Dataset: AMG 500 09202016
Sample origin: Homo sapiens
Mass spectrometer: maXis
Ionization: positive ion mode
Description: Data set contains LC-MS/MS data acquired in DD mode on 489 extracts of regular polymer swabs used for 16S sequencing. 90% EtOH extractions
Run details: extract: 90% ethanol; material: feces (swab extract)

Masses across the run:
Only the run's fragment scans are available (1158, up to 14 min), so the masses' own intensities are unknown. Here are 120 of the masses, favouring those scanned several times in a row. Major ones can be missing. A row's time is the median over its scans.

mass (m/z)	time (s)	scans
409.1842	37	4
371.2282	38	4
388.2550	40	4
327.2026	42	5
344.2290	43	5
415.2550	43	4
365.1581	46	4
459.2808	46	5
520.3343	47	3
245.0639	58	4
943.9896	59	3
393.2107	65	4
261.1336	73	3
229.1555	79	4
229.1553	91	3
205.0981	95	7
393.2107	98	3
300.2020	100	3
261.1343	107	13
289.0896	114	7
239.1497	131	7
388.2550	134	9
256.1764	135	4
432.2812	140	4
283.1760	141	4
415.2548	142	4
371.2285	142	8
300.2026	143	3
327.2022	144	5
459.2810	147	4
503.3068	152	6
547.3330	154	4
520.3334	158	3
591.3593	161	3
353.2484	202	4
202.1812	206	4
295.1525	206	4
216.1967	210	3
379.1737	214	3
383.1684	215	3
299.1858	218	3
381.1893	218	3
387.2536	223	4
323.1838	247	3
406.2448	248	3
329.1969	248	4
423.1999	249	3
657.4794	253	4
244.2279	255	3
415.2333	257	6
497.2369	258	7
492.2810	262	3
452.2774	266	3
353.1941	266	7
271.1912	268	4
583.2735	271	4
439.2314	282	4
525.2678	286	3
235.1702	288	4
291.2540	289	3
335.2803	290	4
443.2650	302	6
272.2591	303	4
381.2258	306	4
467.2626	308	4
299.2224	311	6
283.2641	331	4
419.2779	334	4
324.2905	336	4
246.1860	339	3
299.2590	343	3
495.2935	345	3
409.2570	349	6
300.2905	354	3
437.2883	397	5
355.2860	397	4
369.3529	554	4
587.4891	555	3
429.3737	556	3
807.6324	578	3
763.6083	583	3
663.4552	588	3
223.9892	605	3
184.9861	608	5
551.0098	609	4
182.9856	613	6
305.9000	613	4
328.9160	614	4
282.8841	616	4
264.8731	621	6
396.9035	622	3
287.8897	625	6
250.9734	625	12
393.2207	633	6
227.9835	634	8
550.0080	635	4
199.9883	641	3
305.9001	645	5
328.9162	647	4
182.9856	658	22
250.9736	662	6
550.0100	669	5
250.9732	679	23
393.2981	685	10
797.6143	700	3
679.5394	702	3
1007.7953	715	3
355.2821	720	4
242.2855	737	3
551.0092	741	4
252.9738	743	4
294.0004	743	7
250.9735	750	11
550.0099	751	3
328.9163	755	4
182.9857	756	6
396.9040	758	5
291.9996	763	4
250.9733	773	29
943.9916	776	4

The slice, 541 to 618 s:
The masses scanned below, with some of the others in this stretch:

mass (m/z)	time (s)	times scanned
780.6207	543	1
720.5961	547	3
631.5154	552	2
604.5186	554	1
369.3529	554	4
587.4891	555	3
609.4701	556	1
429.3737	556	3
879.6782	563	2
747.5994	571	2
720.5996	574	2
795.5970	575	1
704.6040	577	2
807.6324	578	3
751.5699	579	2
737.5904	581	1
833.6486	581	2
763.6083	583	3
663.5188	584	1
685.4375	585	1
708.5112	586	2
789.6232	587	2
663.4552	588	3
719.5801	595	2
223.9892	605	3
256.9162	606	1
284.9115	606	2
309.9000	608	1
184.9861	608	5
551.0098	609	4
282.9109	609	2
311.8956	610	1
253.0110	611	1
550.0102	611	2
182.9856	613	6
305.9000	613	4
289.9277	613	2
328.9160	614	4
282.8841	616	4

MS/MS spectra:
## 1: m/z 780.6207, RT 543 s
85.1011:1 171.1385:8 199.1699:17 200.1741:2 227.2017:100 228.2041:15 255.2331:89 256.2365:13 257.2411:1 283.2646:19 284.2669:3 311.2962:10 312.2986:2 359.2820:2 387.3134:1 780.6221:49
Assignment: Likely formula C42H82O11 ([M+NH4]+, ion C42H86NO11+). Class: Glycerolipids.
Possible structures for C42H82O11 [M+NH4]+ (probability):
CCCCCCCCCCCCCC(=O)OCCOCCOCCOCCOCCOCCOCCOCCOC(=O)CCCCCCCCCCC (in silico): 21%
other: 79%
Fragment ions:
780.6221 = C42H86NO11+ (precursor)
311.2962 = C20H39O2+
283.2646 = C18H35O2+
255.2331 = C16H31O2+
227.2017 = C14H27O2+
199.1699 = C12H23O2+
171.1385 = C10H19O2+

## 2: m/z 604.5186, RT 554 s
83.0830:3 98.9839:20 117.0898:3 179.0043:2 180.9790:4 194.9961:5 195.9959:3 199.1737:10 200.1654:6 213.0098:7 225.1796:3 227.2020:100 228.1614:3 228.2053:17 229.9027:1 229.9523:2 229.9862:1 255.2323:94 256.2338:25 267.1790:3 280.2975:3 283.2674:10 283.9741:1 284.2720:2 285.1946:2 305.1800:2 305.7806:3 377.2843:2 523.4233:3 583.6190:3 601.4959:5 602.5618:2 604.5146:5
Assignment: Tentative composition C34H70NO7+. Another ion of the same compound would help confirm this.
Fragment ions:
604.5146 = C34H70NO7+ (precursor)
255.2323 = C16H31O2+
227.2020 = C14H27O2+
200.1654 = C11H22NO2+

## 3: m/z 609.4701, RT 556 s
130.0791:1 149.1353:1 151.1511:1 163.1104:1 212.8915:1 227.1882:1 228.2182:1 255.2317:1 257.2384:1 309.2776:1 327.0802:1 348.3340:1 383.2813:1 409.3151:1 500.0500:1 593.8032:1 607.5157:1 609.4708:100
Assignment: Tentative composition C34H66NaO7+. Another ion of the same compound would help confirm this.

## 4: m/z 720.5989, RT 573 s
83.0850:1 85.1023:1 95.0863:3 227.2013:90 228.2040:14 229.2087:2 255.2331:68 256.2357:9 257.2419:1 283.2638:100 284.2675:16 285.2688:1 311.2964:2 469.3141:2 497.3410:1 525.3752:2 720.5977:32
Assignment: Formula candidates: C40H82NO9+ 0.71. If C40H82NO9+: assigned product ions: 283.2638 C18H35O2+, 255.2331 C16H31O2+, 227.2013 C14H27O2+. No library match.

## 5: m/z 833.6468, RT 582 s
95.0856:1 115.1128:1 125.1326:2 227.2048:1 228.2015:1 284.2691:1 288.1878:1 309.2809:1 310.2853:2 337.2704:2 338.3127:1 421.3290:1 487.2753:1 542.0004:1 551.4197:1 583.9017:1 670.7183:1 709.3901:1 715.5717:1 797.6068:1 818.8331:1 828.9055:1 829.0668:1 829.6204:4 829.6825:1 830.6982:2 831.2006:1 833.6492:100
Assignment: Small ions: 125.1326 C9H17+, 95.0856 C7H11+. No confident formula. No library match.

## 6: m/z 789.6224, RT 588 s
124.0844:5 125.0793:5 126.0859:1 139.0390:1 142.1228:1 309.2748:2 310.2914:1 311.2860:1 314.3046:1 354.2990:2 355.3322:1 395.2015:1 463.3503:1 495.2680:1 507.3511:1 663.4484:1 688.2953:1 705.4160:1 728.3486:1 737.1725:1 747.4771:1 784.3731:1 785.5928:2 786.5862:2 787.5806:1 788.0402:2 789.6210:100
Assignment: Small ions: 142.1228 C8H16NO+, 139.0390 C7H7O3+. No confident formula. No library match.

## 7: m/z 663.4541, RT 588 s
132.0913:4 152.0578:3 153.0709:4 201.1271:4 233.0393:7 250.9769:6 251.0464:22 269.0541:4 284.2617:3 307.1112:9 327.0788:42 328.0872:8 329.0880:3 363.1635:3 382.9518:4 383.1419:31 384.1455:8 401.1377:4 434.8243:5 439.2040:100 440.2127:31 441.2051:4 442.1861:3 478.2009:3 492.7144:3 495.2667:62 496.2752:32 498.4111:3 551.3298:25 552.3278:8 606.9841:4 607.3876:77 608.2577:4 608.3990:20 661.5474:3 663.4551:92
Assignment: Likely Tris(2,4-di-tert-butylphenyl)phosphate, CC(C)(C)c1ccc(OP(=O)(Oc2ccc(C(C)(C)C)cc2C(C)(C)C)Oc2ccc(C(C)(C)C)cc2C(C)(C)C)c(C(C)(C)C)c1 (C42H63O4P, [M+H]+). Class: Organic phosphoric acids and derivatives.
Possible structures for C42H63O4P [M+H]+ (probability):
Tris(2,4-di-tert-butylphenyl)phosphate, CC(C)(C)c1ccc(OP(=O)(Oc2ccc(C(C)(C)C)cc2C(C)(C)C)Oc2ccc(C(C)(C)C)cc2C(C)(C)C)c(C(C)(C)C)c1: 80%
other: 20%
Fragment ions:
663.4551 = C42H64O4P+ (precursor)
608.3990 = C38H57O4P+•
551.3298 = C34H48O4P+ (C8H16 lost)
496.2752 = C30H41O4P+•
495.2667 = C30H40O4P+ (C12H24 lost)
440.2127 = C26H33O4P+•
439.2040 = C26H32O4P+
383.1419 = C22H24O4P+
327.0788 = C18H16O4P+
307.1112 = C16H20O4P+
153.0709 = C12H9+

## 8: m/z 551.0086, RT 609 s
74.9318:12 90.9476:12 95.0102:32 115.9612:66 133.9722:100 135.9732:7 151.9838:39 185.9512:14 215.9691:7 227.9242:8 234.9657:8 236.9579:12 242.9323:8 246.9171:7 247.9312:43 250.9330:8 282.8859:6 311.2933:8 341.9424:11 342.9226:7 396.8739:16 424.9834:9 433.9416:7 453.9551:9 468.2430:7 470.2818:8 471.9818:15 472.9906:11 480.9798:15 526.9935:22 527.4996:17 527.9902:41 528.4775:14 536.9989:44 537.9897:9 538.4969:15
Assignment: Likely inorganic or metal-containing ion.

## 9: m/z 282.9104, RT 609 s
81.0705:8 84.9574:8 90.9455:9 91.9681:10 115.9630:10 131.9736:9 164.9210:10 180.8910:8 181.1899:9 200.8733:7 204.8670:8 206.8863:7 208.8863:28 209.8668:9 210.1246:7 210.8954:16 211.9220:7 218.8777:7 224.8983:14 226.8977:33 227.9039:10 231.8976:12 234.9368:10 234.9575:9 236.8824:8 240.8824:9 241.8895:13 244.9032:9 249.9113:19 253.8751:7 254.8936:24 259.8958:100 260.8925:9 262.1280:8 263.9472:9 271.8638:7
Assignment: Likely inorganic or metal-containing ion.

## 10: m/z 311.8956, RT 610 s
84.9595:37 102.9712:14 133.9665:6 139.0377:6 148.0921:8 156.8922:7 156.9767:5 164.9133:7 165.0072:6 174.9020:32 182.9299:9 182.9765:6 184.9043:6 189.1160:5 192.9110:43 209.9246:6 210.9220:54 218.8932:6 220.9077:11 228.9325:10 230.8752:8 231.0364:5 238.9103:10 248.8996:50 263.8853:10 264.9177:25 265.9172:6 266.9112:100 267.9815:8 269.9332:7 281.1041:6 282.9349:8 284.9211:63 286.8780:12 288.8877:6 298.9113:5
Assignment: Likely inorganic or metal-containing ion.

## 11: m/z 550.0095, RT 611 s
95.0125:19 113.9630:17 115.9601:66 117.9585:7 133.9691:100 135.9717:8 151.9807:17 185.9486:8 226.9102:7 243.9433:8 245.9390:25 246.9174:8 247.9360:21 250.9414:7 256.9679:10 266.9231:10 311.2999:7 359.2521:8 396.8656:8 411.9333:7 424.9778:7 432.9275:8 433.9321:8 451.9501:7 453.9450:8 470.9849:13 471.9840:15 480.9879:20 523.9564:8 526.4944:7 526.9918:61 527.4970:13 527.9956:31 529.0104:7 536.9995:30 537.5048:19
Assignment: Likely inorganic or metal-containing ion.

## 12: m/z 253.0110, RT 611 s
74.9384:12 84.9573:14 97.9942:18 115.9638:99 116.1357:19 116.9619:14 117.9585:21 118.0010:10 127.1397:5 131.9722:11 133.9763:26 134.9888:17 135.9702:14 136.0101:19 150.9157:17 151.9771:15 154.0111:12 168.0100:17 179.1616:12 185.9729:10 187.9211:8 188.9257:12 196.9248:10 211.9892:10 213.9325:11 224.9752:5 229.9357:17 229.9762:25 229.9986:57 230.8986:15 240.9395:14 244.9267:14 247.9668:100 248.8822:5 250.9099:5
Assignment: Likely inorganic or metal-containing ion.

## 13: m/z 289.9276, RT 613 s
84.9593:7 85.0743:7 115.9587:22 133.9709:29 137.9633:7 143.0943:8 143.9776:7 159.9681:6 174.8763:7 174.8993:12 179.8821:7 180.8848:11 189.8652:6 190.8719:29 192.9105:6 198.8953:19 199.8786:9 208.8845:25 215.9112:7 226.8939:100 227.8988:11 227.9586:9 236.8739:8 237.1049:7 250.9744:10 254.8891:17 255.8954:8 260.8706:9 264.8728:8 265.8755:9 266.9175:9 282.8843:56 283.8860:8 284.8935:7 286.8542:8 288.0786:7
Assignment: Likely inorganic or metal-containing ion.

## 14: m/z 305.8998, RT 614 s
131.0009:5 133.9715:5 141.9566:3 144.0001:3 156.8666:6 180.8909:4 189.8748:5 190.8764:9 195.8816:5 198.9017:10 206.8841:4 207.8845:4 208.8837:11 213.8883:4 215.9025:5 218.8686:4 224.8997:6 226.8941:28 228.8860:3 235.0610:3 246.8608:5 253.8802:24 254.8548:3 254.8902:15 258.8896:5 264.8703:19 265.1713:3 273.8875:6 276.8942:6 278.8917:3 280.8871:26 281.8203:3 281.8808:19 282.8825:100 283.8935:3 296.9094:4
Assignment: Likely inorganic or metal-containing ion.

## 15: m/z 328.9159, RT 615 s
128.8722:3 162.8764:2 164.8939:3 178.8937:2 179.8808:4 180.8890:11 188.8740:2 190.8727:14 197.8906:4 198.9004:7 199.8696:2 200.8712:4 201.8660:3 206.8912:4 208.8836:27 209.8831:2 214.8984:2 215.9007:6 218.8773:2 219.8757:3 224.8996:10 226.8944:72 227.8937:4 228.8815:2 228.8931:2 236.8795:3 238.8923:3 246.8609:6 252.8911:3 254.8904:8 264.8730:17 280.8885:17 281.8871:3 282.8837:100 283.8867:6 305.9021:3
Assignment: Likely inorganic or metal-containing ion.

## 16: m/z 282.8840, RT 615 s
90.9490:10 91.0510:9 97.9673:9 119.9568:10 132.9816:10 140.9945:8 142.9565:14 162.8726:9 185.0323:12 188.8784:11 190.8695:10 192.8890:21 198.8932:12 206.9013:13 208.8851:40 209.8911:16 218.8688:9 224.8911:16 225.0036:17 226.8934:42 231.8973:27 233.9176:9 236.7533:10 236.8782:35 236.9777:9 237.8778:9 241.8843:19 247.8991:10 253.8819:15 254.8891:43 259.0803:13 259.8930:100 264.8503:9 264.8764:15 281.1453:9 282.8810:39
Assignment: Likely inorganic or metal-containing ion.

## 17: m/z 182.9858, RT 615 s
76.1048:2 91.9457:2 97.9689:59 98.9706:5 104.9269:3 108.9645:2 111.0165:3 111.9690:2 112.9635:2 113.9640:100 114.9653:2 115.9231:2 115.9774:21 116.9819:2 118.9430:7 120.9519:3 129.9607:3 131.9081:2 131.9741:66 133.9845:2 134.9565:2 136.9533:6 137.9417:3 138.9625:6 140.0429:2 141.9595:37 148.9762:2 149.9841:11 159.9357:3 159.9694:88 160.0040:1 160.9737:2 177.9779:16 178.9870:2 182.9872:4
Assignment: Likely inorganic or metal-containing ion.

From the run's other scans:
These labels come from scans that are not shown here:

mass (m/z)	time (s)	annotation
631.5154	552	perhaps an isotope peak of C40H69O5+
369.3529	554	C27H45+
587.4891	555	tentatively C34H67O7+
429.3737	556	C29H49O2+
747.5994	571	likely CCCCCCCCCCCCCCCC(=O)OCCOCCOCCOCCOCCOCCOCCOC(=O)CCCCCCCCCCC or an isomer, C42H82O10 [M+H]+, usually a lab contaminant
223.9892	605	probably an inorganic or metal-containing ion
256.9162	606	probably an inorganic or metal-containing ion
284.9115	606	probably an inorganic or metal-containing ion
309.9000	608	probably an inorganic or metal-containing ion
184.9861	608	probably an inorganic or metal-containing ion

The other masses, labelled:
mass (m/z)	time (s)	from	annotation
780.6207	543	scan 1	probably C42H82O11 [M+NH4]+
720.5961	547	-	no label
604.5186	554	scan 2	tentatively C34H70NO7+
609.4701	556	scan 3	tentatively C34H66NaO7+
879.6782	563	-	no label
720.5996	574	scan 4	no label
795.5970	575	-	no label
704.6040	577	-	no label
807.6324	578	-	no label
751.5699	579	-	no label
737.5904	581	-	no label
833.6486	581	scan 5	no label
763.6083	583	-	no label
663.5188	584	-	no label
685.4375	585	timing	probably [M+Na]+ of the molecule that gives 663.4552 (likely Tris(2,4-di-tert-butylphenyl)phosphate), usually a lab contaminant
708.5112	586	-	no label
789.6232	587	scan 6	no label
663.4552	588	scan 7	likely Tris(2,4-di-tert-butylphenyl)phosphate, C42H63O4P [M+H]+, usually a lab contaminant
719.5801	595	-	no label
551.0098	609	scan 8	probably an inorganic or metal-containing ion
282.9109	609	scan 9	probably an inorganic or metal-containing ion
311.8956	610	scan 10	probably an inorganic or metal-containing ion
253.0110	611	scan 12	probably an inorganic or metal-containing ion
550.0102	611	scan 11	probably an inorganic or metal-containing ion
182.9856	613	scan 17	probably an inorganic or metal-containing ion
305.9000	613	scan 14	probably an inorganic or metal-containing ion
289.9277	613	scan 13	probably an inorganic or metal-containing ion
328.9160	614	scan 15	probably an inorganic or metal-containing ion
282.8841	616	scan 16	probably an inorganic or metal-containing ion

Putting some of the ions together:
- At 588 s, 2 masses probably come from one molecule, likely Tris(2,4-di-tert-butylphenyl)phosphate (C42H63O4P), usually a lab contaminant: 663.4552 [M+H]+ and 685.4375 [M+Na]+.